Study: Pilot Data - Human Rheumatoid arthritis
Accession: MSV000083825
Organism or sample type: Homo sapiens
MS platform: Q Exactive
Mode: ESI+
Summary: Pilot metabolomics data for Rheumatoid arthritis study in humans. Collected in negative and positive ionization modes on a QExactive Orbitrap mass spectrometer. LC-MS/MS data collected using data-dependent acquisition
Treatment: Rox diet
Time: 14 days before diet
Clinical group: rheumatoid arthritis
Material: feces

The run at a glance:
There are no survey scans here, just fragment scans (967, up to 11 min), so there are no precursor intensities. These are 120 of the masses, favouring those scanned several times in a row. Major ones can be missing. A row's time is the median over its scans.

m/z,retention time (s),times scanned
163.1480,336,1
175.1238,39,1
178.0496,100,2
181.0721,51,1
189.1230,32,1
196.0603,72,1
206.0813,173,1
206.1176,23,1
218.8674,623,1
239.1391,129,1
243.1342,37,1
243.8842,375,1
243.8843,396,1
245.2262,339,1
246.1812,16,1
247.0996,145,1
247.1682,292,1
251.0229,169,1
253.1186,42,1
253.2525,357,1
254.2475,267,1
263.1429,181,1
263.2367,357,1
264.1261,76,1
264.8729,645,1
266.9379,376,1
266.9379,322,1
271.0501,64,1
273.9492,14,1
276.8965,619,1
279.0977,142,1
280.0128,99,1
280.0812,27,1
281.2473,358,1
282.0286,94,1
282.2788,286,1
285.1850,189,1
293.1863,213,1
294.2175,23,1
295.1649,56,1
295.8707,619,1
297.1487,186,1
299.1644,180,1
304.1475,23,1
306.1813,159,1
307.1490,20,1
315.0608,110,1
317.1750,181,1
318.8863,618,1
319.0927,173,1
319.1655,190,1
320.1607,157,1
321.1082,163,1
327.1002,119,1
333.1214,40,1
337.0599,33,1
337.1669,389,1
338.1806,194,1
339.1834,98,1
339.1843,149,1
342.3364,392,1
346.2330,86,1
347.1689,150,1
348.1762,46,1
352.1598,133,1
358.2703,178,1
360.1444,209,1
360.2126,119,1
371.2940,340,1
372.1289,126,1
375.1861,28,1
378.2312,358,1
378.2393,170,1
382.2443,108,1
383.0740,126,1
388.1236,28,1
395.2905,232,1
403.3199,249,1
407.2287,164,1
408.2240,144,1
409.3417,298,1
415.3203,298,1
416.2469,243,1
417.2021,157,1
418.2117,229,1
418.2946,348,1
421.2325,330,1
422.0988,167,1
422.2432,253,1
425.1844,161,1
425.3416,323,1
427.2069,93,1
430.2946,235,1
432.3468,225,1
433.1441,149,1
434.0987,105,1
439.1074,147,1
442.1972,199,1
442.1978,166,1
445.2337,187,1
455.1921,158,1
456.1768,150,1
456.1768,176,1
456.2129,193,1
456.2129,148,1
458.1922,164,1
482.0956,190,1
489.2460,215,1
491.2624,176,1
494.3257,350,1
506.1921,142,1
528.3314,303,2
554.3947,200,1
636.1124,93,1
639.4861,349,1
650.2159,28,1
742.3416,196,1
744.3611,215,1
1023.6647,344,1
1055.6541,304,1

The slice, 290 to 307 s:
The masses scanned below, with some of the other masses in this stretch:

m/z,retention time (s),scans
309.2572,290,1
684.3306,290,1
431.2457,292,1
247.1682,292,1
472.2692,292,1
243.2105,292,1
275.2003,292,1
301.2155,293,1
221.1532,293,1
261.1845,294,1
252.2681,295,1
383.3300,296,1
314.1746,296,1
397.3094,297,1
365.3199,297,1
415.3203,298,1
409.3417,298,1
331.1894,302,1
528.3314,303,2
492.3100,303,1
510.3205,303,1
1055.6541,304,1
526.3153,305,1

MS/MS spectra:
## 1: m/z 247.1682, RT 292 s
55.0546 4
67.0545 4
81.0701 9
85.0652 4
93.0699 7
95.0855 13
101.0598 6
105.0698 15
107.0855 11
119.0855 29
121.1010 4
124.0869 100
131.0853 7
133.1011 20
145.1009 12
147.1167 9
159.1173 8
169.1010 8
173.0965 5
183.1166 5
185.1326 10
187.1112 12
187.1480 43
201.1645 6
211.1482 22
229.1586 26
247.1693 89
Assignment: The ion is C16H23O2+.
Fragment ions: m/z 55.0546 C4H7+ (C12H16O2 lost); m/z 67.0545 C5H7+ (C11H16O2 lost); m/z 81.0701 C6H9+ (C10H14O2 lost); m/z 85.0652 C5H9O+ (C11H14O lost); m/z 93.0699 C7H9+ (C9H14O2 lost); m/z 95.0855 C7H11+ (C9H12O2 lost); m/z 101.0598 C5H9O2+ (C11H14 lost); m/z 105.0698 C8H9+ (C8H14O2 lost); m/z 107.0855 C8H11+ (C8H12O2 lost); m/z 119.0855 C9H11+ (C7H12O2 lost); m/z 121.1010 C9H13+ (C7H10O2 lost); m/z 131.0853 C10H11+ (C6H12O2 lost); m/z 133.1011 C10H13+ (C6H10O2 lost); m/z 145.1009 C11H13+ (C5H10O2 lost); m/z 147.1167 C11H15+ (C5H8O2 lost); m/z 159.1173 C12H15+ (C4H8O2 lost); m/z 169.1010 C13H13+; m/z 173.0965 C12H13O+ (C4H10O lost); m/z 183.1166 C14H15+; m/z 185.1326 C14H17+ (C2H6O2 lost); m/z 187.1112 C13H15O+ (C3H8O lost); m/z 187.1480 C14H19+ (C2H4O2 lost); m/z 201.1645 C15H21+ (CH2O2 lost); m/z 211.1482 C16H19+ (2 H2O lost); m/z 229.1586 C16H21O+ (H2O lost); m/z 247.1693 precursor

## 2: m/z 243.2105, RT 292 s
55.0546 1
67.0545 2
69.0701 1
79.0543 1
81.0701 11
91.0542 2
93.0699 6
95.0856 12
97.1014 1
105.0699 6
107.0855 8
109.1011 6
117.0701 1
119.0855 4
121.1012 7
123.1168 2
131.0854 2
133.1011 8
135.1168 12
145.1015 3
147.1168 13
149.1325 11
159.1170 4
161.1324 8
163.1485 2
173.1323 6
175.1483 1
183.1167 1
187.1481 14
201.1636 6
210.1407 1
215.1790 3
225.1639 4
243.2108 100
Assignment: The ion is C18H27+.
Fragment ions: m/z 55.0546 C4H7+ (C14H20 lost); m/z 67.0545 C5H7+ (C13H20 lost); m/z 69.0701 C5H9+ (C13H18 lost); m/z 79.0543 C6H7+ (C12H20 lost); m/z 81.0701 C6H9+ (C12H18 lost); m/z 91.0542 C7H7+ (C11H20 lost); m/z 93.0699 C7H9+ (C11H18 lost); m/z 95.0856 C7H11+ (C11H16 lost); m/z 97.1014 C7H13+ (C11H14 lost); m/z 105.0699 C8H9+ (C10H18 lost); m/z 107.0855 C8H11+ (C10H16 lost); m/z 109.1011 C8H13+ (C10H14 lost); m/z 117.0701 C9H9+ (C9H18 lost); m/z 119.0855 C9H11+ (C9H16 lost); m/z 121.1012 C9H13+ (C9H14 lost); m/z 123.1168 C9H15+ (C9H12 lost); m/z 131.0854 C10H11+ (C8H16 lost); m/z 133.1011 C10H13+ (C8H14 lost); m/z 135.1168 C10H15+ (C8H12 lost); m/z 145.1015 C11H13+ (C7H14 lost); m/z 147.1168 C11H15+ (C7H12 lost); m/z 149.1325 C11H17+ (C7H10 lost); m/z 159.1170 C12H15+ (C6H12 lost); m/z 161.1324 C12H17+ (C6H10 lost); m/z 163.1485 C12H19+ (C6H8 lost); m/z 173.1323 C13H17+ (C5H10 lost); m/z 175.1483 C13H19+ (C5H8 lost); m/z 187.1481 C14H19+ (C4H8 lost); m/z 201.1636 C15H21+ (C3H6 lost); m/z 215.1790 C16H23+ (C2H4 lost); m/z 243.2108 precursor

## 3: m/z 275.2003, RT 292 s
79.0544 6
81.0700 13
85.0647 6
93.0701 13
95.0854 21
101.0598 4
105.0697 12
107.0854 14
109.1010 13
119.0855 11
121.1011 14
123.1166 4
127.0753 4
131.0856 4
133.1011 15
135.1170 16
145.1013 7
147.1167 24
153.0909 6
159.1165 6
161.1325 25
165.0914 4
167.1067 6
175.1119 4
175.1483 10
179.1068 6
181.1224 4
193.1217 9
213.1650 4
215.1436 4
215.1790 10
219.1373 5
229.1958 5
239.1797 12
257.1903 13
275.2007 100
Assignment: The ion is C18H27O2+.
Fragment ions: m/z 79.0544 C6H7+ (C12H20O2 lost); m/z 81.0700 C6H9+ (C12H18O2 lost); m/z 85.0647 C5H9O+ (C13H18O lost); m/z 93.0701 C7H9+ (C11H18O2 lost); m/z 95.0854 C7H11+ (C11H16O2 lost); m/z 101.0598 C5H9O2+ (C13H18 lost); m/z 105.0697 C8H9+ (C10H18O2 lost); m/z 107.0854 C8H11+ (C10H16O2 lost); m/z 109.1010 C8H13+ (C10H14O2 lost); m/z 119.0855 C9H11+ (C9H16O2 lost); m/z 121.1011 C9H13+ (C9H14O2 lost); m/z 123.1166 C9H15+ (C9H12O2 lost); m/z 127.0753 C7H11O2+ (C11H16 lost); m/z 131.0856 C10H11+ (C8H16O2 lost); m/z 133.1011 C10H13+ (C8H14O2 lost); m/z 135.1170 C10H15+ (C8H12O2 lost); m/z 145.1013 C11H13+ (C7H14O2 lost); m/z 147.1167 C11H15+ (C7H12O2 lost); m/z 153.0909 C9H13O2+ (C9H14 lost); m/z 159.1165 C12H15+ (C6H12O2 lost); m/z 161.1325 C12H17+ (C6H10O2 lost); m/z 165.0914 C10H13O2+ (C8H14 lost); m/z 167.1067 C10H15O2+ (C8H12 lost); m/z 175.1119 C12H15O+ (C6H12O lost); m/z 175.1483 C13H19+ (C5H8O2 lost); m/z 179.1068 C11H15O2+ (C7H12 lost); m/z 181.1224 C11H17O2+ (C7H10 lost); m/z 193.1217 C12H17O2+ (C6H10 lost); m/z 215.1436 C15H19O+ (C3H8O lost); m/z 215.1790 C16H23+ (C2H4O2 lost); m/z 219.1373 C14H19O2+ (C4H8 lost); m/z 229.1958 C17H25+ (CH2O2 lost); m/z 239.1797 C18H23+ (2 H2O lost); m/z 257.1903 C18H25O+ (H2O lost); m/z 275.2007 precursor

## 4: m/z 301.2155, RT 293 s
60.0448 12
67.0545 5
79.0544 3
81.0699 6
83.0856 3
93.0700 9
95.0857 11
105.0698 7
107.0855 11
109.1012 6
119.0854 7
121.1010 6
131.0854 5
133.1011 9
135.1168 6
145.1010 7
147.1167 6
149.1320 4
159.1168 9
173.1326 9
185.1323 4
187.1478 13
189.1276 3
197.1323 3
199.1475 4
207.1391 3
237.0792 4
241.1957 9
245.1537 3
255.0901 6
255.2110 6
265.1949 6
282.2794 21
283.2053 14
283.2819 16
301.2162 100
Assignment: The ion is C20H29O2+.
Fragment ions: m/z 67.0545 C5H7+; m/z 79.0544 C6H7+; m/z 81.0699 C6H9+; m/z 83.0856 C6H11+; m/z 93.0700 C7H9+; m/z 95.0857 C7H11+; m/z 105.0698 C8H9+ (C12H20O2 lost); m/z 107.0855 C8H11+ (C12H18O2 lost); m/z 109.1012 C8H13+ (C12H16O2 lost); m/z 119.0854 C9H11+ (C11H18O2 lost); m/z 121.1010 C9H13+ (C11H16O2 lost); m/z 131.0854 C10H11+ (C10H18O2 lost); m/z 133.1011 C10H13+ (C10H16O2 lost); m/z 135.1168 C10H15+ (C10H14O2 lost); m/z 145.1010 C11H13+ (C9H16O2 lost); m/z 147.1167 C11H15+ (C9H14O2 lost); m/z 149.1320 C11H17+ (C9H12O2 lost); m/z 159.1168 C12H15+ (C8H14O2 lost); m/z 173.1326 C13H17+ (C7H12O2 lost); m/z 185.1323 C14H17+ (C6H12O2 lost); m/z 187.1478 C14H19+ (C6H10O2 lost); m/z 189.1276 C13H17O+ (C7H12O lost); m/z 197.1323 C15H17+ (C5H12O2 lost); m/z 199.1475 C15H19+ (C5H10O2 lost); m/z 241.1957 C18H25+ (C2H4O2 lost); m/z 245.1537 C16H21O2+ (C4H8 lost); m/z 255.2110 C19H27+ (CH2O2 lost); m/z 265.1949 C20H25+ (2 H2O lost); m/z 283.2053 C20H27O+ (H2O lost); m/z 301.2162 precursor

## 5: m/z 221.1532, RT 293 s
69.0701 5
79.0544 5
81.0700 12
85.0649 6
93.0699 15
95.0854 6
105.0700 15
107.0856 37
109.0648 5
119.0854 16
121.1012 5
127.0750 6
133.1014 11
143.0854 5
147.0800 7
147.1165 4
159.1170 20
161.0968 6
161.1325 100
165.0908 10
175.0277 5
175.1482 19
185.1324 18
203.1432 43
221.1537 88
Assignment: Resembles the [M+H-H2O]+ spectrum of Walleminone (C=C1CC(O)C(O)C(C)C(=O)CC2C1CC2(C)C, m/z 235.1693); the precursor differs by -CH2. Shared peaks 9, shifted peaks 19. Ion formula C14H21O2+. Treat the relationship as a lead only.
Fragment ions: m/z 69.0701 C5H9+ (C9H12O2 lost); m/z 79.0544 C6H7+ (C8H14O2 lost); m/z 81.0700 C6H9+ (C8H12O2 lost); m/z 93.0699 C7H9+ (C7H12O2 lost); m/z 95.0854 C7H11+ (C7H10O2 lost); m/z 105.0700 C8H9+ (C6H12O2 lost); m/z 107.0856 C8H11+ (C6H10O2 lost); m/z 109.0648 C7H9O+ (C7H12O lost); m/z 119.0854 C9H11+ (C5H10O2 lost); m/z 121.1012 C9H13+ (C5H8O2 lost); m/z 127.0750 C7H11O2+ (C7H10 lost); m/z 133.1014 C10H13+ (C4H8O2 lost); m/z 143.0854 C11H11+; m/z 147.0800 C10H11O+ (C4H10O lost); m/z 147.1165 C11H15+ (C3H6O2 lost); m/z 159.1170 C12H15+ (C2H6O2 lost); m/z 161.0968 C11H13O+ (C3H8O lost); m/z 161.1325 C12H17+ (C2H4O2 lost); m/z 165.0908 C10H13O2+ (C4H8 lost); m/z 175.1482 C13H19+ (CH2O2 lost); m/z 185.1324 C14H17+ (2 H2O lost); m/z 203.1432 C14H19O+ (H2O lost); m/z 221.1537 precursor

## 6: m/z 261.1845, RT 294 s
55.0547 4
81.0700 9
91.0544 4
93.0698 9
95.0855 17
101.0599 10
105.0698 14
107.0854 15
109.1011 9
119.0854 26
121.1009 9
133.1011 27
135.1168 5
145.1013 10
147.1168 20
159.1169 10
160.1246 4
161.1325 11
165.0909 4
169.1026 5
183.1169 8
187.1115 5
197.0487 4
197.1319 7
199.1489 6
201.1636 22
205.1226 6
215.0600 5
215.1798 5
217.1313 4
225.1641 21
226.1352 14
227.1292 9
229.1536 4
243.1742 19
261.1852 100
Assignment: The ion is C17H25O2+.
Fragment ions: m/z 55.0547 C4H7+; m/z 81.0700 C6H9+ (C11H16O2 lost); m/z 91.0544 C7H7+ (C10H18O2 lost); m/z 93.0698 C7H9+ (C10H16O2 lost); m/z 95.0855 C7H11+ (C10H14O2 lost); m/z 101.0599 C5H9O2+ (C12H16 lost); m/z 105.0698 C8H9+ (C9H16O2 lost); m/z 107.0854 C8H11+ (C9H14O2 lost); m/z 109.1011 C8H13+ (C9H12O2 lost); m/z 119.0854 C9H11+ (C8H14O2 lost); m/z 121.1009 C9H13+ (C8H12O2 lost); m/z 133.1011 C10H13+ (C7H12O2 lost); m/z 135.1168 C10H15+ (C7H10O2 lost); m/z 145.1013 C11H13+ (C6H12O2 lost); m/z 147.1168 C11H15+ (C6H10O2 lost); m/z 159.1169 C12H15+ (C5H10O2 lost); m/z 160.1246 C12H16+•; m/z 161.1325 C12H17+ (C5H8O2 lost); m/z 165.0909 C10H13O2+ (C7H12 lost); m/z 183.1169 C14H15+; m/z 187.1115 C13H15O+ (C4H10O lost); m/z 197.1319 C15H17+; m/z 199.1489 C15H19+ (C2H6O2 lost); m/z 201.1636 C15H21+ (C2H4O2 lost); m/z 205.1226 C13H17O2+ (C4H8 lost); m/z 215.1798 C16H23+ (CH2O2 lost); m/z 225.1641 C17H21+ (2 H2O lost); m/z 243.1742 C17H23O+ (H2O lost); m/z 261.1852 precursor

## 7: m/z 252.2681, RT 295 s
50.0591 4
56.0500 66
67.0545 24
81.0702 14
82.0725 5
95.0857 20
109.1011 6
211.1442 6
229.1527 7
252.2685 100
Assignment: The ion is C17H34N+.
Fragment ions: m/z 56.0500 C3H6N+ (C14H28 lost); m/z 67.0545 C5H7+ (C12H27N lost); m/z 81.0702 C6H9+ (C11H25N lost); m/z 95.0857 C7H11+ (C10H23N lost); m/z 109.1011 C8H13+ (C9H21N lost); m/z 252.2685 precursor

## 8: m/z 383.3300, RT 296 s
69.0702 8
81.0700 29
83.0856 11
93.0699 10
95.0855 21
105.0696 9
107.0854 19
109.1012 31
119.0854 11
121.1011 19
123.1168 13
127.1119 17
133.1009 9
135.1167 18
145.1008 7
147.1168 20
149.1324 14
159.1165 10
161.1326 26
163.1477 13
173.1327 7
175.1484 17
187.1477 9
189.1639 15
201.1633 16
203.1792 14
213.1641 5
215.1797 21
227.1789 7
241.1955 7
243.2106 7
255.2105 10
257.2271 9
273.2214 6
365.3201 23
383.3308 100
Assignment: The ion is C27H43O+. Class: Steroids and steroid derivatives.
Fragment ions: m/z 69.0702 C5H9+; m/z 81.0700 C6H9+; m/z 83.0856 C6H11+; m/z 93.0699 C7H9+; m/z 95.0855 C7H11+; m/z 105.0696 C8H9+; m/z 107.0854 C8H11+; m/z 109.1012 C8H13+; m/z 119.0854 C9H11+; m/z 121.1011 C9H13+; m/z 123.1168 C9H15+; m/z 127.1119 C8H15O+; m/z 133.1009 C10H13+; m/z 135.1167 C10H15+; m/z 145.1008 C11H13+; m/z 147.1168 C11H15+; m/z 149.1324 C11H17+; m/z 159.1165 C12H15+; m/z 161.1326 C12H17+; m/z 163.1477 C12H19+; m/z 173.1327 C13H17+; m/z 175.1484 C13H19+; m/z 187.1477 C14H19+ (C13H24O lost); m/z 189.1639 C14H21+ (C13H22O lost); m/z 201.1633 C15H21+ (C12H22O lost); m/z 203.1792 C15H23+ (C12H20O lost); m/z 213.1641 C16H21+ (C11H22O lost); m/z 215.1797 C16H23+ (C11H20O lost); m/z 227.1789 C17H23+ (C10H20O lost); m/z 241.1955 C18H25+ (C9H18O lost); m/z 243.2106 C18H27+ (C9H16O lost); m/z 255.2105 C19H27+ (C8H16O lost); m/z 257.2271 C19H29+ (C8H14O lost); m/z 273.2214 C19H29O+ (C8H14 lost); m/z 365.3201 C27H41+ (H2O lost); m/z 383.3308 precursor

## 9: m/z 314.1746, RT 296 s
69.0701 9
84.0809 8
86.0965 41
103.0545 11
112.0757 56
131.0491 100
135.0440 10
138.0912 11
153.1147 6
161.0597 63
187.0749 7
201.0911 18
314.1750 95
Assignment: The ion is C19H24NO3+. Class: Benzodioxoles.
Fragment ions: m/z 69.0701 C5H9+; m/z 84.0809 C5H10N+; m/z 86.0965 C5H12N+; m/z 103.0545 C8H7+; m/z 112.0757 C6H10NO+; m/z 131.0491 C9H7O+ (C10H17NO2 lost); m/z 135.0440 C8H7O2+ (C11H17NO lost); m/z 138.0912 C8H12NO+ (C11H12O2 lost); m/z 161.0597 C10H9O2+ (C9H15NO lost); m/z 187.0749 C12H11O2+ (C7H13NO lost); m/z 201.0911 C13H13O2+ (C6H11NO lost); m/z 314.1750 precursor

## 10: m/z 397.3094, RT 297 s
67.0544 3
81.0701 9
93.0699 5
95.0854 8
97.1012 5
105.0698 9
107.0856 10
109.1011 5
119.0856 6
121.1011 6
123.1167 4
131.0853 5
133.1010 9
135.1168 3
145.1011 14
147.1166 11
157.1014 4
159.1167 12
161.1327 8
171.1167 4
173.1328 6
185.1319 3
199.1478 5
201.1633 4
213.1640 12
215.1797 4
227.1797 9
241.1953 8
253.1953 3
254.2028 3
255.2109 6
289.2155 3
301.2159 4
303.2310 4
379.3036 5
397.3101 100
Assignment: The ion is C27H41O2+. Class: Steroids and steroid derivatives.
Fragment ions: m/z 67.0544 C5H7+; m/z 81.0701 C6H9+; m/z 93.0699 C7H9+; m/z 95.0854 C7H11+; m/z 97.1012 C7H13+; m/z 105.0698 C8H9+; m/z 107.0856 C8H11+; m/z 109.1011 C8H13+; m/z 119.0856 C9H11+; m/z 121.1011 C9H13+; m/z 123.1167 C9H15+; m/z 131.0853 C10H11+; m/z 133.1010 C10H13+; m/z 135.1168 C10H15+; m/z 145.1011 C11H13+; m/z 147.1166 C11H15+; m/z 157.1014 C12H13+; m/z 159.1167 C12H15+; m/z 161.1327 C12H17+; m/z 171.1167 C13H15+; m/z 173.1328 C13H17+; m/z 185.1319 C14H17+; m/z 199.1478 C15H19+ (C12H22O2 lost); m/z 201.1633 C15H21+ (C12H20O2 lost); m/z 213.1640 C16H21+ (C11H20O2 lost); m/z 215.1797 C16H23+ (C11H18O2 lost); m/z 227.1797 C17H23+ (C10H18O2 lost); m/z 241.1953 C18H25+ (C9H16O2 lost); m/z 253.1953 C19H25+ (C8H16O2 lost); m/z 254.2028 C19H26+•; m/z 255.2109 C19H27+ (C8H14O2 lost); m/z 289.2155 C19H29O2+ (C8H12 lost); m/z 301.2159 C20H29O2+ (C7H12 lost); m/z 303.2310 C20H31O2+ (C7H10 lost); m/z 397.3101 precursor

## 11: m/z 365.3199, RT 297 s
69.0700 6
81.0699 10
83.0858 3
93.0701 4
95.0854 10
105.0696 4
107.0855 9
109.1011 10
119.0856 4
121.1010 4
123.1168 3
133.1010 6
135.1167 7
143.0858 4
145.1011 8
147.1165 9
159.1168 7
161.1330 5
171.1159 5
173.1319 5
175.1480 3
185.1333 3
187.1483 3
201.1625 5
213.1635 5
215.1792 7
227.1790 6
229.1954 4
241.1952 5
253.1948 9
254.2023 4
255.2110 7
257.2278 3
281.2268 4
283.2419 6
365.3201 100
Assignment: The ion is C27H41+. Class: Steroids and steroid derivatives.
Fragment ions: m/z 69.0700 C5H9+; m/z 81.0699 C6H9+; m/z 83.0858 C6H11+; m/z 93.0701 C7H9+; m/z 95.0854 C7H11+; m/z 105.0696 C8H9+; m/z 107.0855 C8H11+; m/z 109.1011 C8H13+; m/z 119.0856 C9H11+; m/z 121.1010 C9H13+; m/z 123.1168 C9H15+; m/z 133.1010 C10H13+; m/z 135.1167 C10H15+; m/z 143.0858 C11H11+; m/z 145.1011 C11H13+; m/z 147.1165 C11H15+; m/z 159.1168 C12H15+; m/z 161.1330 C12H17+; m/z 171.1159 C13H15+ (C14H26 lost); m/z 173.1319 C13H17+ (C14H24 lost); m/z 175.1480 C13H19+ (C14H22 lost); m/z 185.1333 C14H17+ (C13H24 lost); m/z 187.1483 C14H19+ (C13H22 lost); m/z 213.1635 C16H21+ (C11H20 lost); m/z 215.1792 C16H23+ (C11H18 lost); m/z 227.1790 C17H23+ (C10H18 lost); m/z 229.1954 C17H25+ (C10H16 lost); m/z 241.1952 C18H25+ (C9H16 lost); m/z 253.1948 C19H25+ (C8H16 lost); m/z 254.2023 C19H26+•; m/z 255.2110 C19H27+ (C8H14 lost); m/z 281.2268 C21H29+ (C6H12 lost); m/z 283.2419 C21H31+ (C6H10 lost); m/z 365.3201 precursor

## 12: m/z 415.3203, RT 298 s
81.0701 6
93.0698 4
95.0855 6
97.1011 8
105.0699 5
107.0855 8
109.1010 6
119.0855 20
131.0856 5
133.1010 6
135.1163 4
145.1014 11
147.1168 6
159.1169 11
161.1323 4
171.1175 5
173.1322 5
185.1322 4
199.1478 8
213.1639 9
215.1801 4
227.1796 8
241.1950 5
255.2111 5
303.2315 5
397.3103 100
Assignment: Level 2: trihydroxycholestanoic acid | C27H46O5 | [M+H-2H2O]+ | CC(CCCC(C)C1CCC2C3C(O)CC4CC(O)CCC4(C)C3CC(O)C12C)C(=O)O Regioisomers cannot be ruled out by MS2. Compound class: Steroids and steroid derivatives.
Fragment ions: m/z 95.0855 C7H11+; m/z 105.0699 C8H9+; m/z 107.0855 C8H11+; m/z 109.1010 C8H13+; m/z 119.0855 C9H11+; m/z 131.0856 C10H11+; m/z 133.1010 C10H13+; m/z 135.1163 C10H15+; m/z 145.1014 C11H13+; m/z 147.1168 C11H15+; m/z 159.1169 C12H15+; m/z 161.1323 C12H17+; m/z 171.1175 C13H15+; m/z 173.1322 C13H17+; m/z 185.1322 C14H17+; m/z 199.1478 C15H19+; m/z 213.1639 C16H21+; m/z 215.1801 C16H23+; m/z 227.1796 C17H23+ (C10H20O3 lost); m/z 241.1950 C18H25+ (C9H18O3 lost); m/z 255.2111 C19H27+ (C8H16O3 lost); m/z 303.2315 C20H31O2+ (C7H12O lost); m/z 397.3103 C27H41O2+ (H2O lost)

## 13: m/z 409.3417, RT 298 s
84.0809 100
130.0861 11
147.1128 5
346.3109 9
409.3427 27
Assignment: Ion C24H45N2O3+, likely [M+H]+ of C24H44N2O3; structure open. Class: Carboxylic acids and derivatives.
Fragment ions: m/z 84.0809 C5H10N+; m/z 130.0861 C6H12NO2+; m/z 147.1128 C6H15N2O2+; m/z 346.3109 C23H40NO+ (CH5NO2 lost); m/z 409.3427 precursor

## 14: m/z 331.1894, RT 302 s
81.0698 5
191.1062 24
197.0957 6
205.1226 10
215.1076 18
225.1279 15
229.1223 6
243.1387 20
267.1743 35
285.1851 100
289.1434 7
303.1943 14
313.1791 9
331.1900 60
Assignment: C20H26O4, seen as [M+H]+. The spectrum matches carnosol, CC(C)c1cc2c(c(O)c1O)C13CCCC(C)(C)C1CC2OC3=O (MSI level 2). No standard was run, so an isomer is possible. Compound class: Lipids and lipid-like molecules / Prenol lipids.
Fragment ions: m/z 191.1062 C12H15O2+ (C8H12O2 lost); m/z 197.0957 C14H13O+ (C6H14O3 lost); m/z 205.1226 C13H17O2+ (C7H10O2 lost); m/z 215.1076 C14H15O2+ (C6H12O2 lost); m/z 225.1279 C16H17O+ (C4H10O3 lost); m/z 229.1223 C15H17O2+ (C5H10O2 lost); m/z 243.1387 C16H19O2+ (C4H8O2 lost); m/z 267.1743 C19H23O+ (CH2O2 + H2O lost); m/z 285.1851 C19H25O2+ (CH2O2 lost); m/z 289.1434 C17H21O4+ (C3H6 lost); m/z 303.1943 C19H27O3+ (CO lost); m/z 313.1791 C20H25O3+ (H2O lost); m/z 331.1900 precursor

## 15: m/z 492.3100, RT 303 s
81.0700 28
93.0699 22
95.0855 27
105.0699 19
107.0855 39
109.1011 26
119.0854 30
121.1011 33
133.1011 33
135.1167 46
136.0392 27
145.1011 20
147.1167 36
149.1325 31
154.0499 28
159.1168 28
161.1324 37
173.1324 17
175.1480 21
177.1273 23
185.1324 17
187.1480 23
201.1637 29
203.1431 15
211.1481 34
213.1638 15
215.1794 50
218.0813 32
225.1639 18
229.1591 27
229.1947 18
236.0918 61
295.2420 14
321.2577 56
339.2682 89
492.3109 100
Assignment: Ion C31H42NO4+, likely [M+H-2H2O]+ of C31H45NO6; structure open. Class: Steroids and steroid derivatives.
Fragment ions: m/z 81.0700 C6H9+; m/z 93.0699 C7H9+; m/z 95.0855 C7H11+; m/z 105.0699 C8H9+; m/z 107.0855 C8H11+; m/z 109.1011 C8H13+; m/z 119.0854 C9H11+; m/z 121.1011 C9H13+; m/z 133.1011 C10H13+; m/z 135.1167 C10H15+; m/z 136.0392 C7H6NO2+; m/z 145.1011 C11H13+; m/z 147.1167 C11H15+; m/z 149.1325 C11H17+; m/z 154.0499 C7H8NO3+; m/z 159.1168 C12H15+; m/z 161.1324 C12H17+; m/z 173.1324 C13H17+; m/z 175.1480 C13H19+; m/z 177.1273 C12H17O+; m/z 185.1324 C14H17+; m/z 187.1480 C14H19+; m/z 201.1637 C15H21+; m/z 203.1431 C14H19O+; m/z 211.1481 C16H19+; m/z 213.1638 C16H21+; m/z 215.1794 C16H23+; m/z 218.0813 C12H12NO3+; m/z 225.1639 C17H21+; m/z 229.1591 C16H21O+; m/z 229.1947 C17H25+; m/z 236.0918 C12H14NO4+; m/z 295.2420 C22H31+ (C9H11NO4 lost); m/z 321.2577 C24H33+ (C7H9NO4 lost); m/z 339.2682 C24H35O+ (C7H7NO3 lost); m/z 492.3109 precursor
Possible structures for C31H45NO6 [M+H-2H2O]+ (probability): 12% CC(CCC(=O)Nc1ccc(O)c(C(=O)O)c1)C1CCC2C3CCC4CC(O)CCC4(C)C3CC(O)C12C (in silico); 5% CC(CCC(=O)Nc1ccc(O)c(C(=O)O)c1)C1CCC2C3C(O)CC4CC(O)CCC4(C)C3CCC12C; 83% something else

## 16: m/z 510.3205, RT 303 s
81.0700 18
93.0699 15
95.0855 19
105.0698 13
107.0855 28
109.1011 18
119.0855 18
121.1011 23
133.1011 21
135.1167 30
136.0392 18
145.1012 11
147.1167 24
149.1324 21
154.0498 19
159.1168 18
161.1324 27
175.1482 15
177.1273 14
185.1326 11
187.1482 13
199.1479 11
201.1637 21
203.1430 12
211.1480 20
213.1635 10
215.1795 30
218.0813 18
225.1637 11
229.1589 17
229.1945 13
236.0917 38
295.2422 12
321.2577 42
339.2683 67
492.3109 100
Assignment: Appears at about the same time as scan 15, and the two masses fit one molecule, C31H45NO6, as [M+H-2H2O]+ there and [M+H-H2O]+ here. That would make the ion C31H44NO5+.
Fragment ions: m/z 81.0700 C6H9+; m/z 93.0699 C7H9+; m/z 95.0855 C7H11+; m/z 105.0698 C8H9+; m/z 107.0855 C8H11+; m/z 109.1011 C8H13+; m/z 119.0855 C9H11+; m/z 121.1011 C9H13+; m/z 133.1011 C10H13+; m/z 135.1167 C10H15+; m/z 136.0392 C7H6NO2+; m/z 145.1012 C11H13+; m/z 147.1167 C11H15+; m/z 149.1324 C11H17+; m/z 154.0498 C7H8NO3+; m/z 159.1168 C12H15+; m/z 161.1324 C12H17+; m/z 175.1482 C13H19+; m/z 177.1273 C12H17O+; m/z 185.1326 C14H17+; m/z 187.1482 C14H19+; m/z 199.1479 C15H19+; m/z 201.1637 C15H21+; m/z 203.1430 C14H19O+; m/z 211.1480 C16H19+; m/z 213.1635 C16H21+; m/z 215.1795 C16H23+; m/z 218.0813 C12H12NO3+; m/z 225.1637 C17H21+; m/z 229.1589 C16H21O+; m/z 229.1945 C17H25+; m/z 236.0917 C12H14NO4+; m/z 295.2422 C22H31+; m/z 321.2577 C24H33+ (C7H11NO5 lost); m/z 339.2683 C24H35O+ (C7H9NO4 lost); m/z 492.3109 C31H42NO4+ (H2O lost)

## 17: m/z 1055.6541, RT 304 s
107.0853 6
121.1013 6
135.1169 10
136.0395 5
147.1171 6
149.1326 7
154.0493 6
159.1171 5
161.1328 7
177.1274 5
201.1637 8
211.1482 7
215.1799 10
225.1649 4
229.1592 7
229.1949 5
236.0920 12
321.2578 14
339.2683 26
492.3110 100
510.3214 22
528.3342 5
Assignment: Comes out with scan 15, and together they fit one molecule, C31H45NO6, as [M+H-2H2O]+ there and [2M+H]+ here. That would make the ion C62H91N2O12+.
Fragment ions: m/z 107.0853 C8H11+; m/z 121.1013 C9H13+; m/z 135.1169 C10H15+; m/z 136.0395 C7H6NO2+; m/z 147.1171 C11H15+; m/z 149.1326 C11H17+; m/z 154.0493 C7H8NO3+; m/z 159.1171 C12H15+; m/z 161.1328 C12H17+; m/z 177.1274 C12H17O+; m/z 201.1637 C15H21+; m/z 211.1482 C16H19+; m/z 215.1799 C16H23+; m/z 229.1592 C16H21O+; m/z 229.1949 C17H25+; m/z 236.0920 C12H14NO4+; m/z 321.2578 C24H33+; m/z 339.2683 C24H35O+; m/z 492.3110 C31H42NO4+; m/z 510.3214 C31H44NO5+
Possible structures for C31H45NO6 [2M+H]+ (probability): 12% CC(CCC(=O)Nc1ccc(O)c(C(=O)O)c1)C1CCC2C3CCC4CC(O)CCC4(C)C3CC(O)C12C (in silico); 6% CC(CCC(=O)Nc1ccc(O)c(C(=O)O)c1)C1CCC2C3C(O)CC4CC(O)CCC4(C)C3CCC12C; 4% CC(CCC(=O)c1ccc(O)c(C(=O)O)c1N)C1CCC2C3C(O)CC4CC(O)CCC4(C)C3CCC12C; 78% something else

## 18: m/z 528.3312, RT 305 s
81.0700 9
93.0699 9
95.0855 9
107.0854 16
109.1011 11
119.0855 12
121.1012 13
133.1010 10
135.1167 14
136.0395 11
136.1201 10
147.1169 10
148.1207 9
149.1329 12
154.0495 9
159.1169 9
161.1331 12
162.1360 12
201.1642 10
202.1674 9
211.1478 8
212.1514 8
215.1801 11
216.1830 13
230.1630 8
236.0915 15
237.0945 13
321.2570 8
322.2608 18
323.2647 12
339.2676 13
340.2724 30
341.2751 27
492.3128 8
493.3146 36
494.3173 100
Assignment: Comes out with scan 15, and together they fit one molecule, C31H45NO6, as [M+H-2H2O]+ there and [M+H]+ here. That would make the ion C31H46NO6+.

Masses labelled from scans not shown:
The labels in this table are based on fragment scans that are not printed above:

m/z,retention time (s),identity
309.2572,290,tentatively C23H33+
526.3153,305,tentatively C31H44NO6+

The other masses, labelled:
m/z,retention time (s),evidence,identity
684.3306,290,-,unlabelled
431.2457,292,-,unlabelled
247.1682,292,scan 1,C16H23O2+
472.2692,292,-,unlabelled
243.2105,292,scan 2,C18H27+
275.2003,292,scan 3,C18H27O2+
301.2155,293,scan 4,C20H29O2+
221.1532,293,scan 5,C14H21O2+
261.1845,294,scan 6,C17H25O2+
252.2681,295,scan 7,C17H34N+
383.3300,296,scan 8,C27H43O+
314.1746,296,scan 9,C19H24NO3+
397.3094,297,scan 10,C27H41O2+
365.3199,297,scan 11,C27H41+
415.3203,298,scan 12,"putatively trihydroxycholestanoic acid, C27H46O5 [M+H-2H2O]+"
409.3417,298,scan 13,probably C24H44N2O3 [M+H]+
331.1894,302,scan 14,"putatively carnosol, C20H26O4 [M+H]+"
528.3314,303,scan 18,tentatively C31H46NO6+
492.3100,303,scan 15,probably C31H45NO6 [M+H-2H2O]+
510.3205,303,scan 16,tentatively C31H44NO5+
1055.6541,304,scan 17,tentatively C62H91N2O12+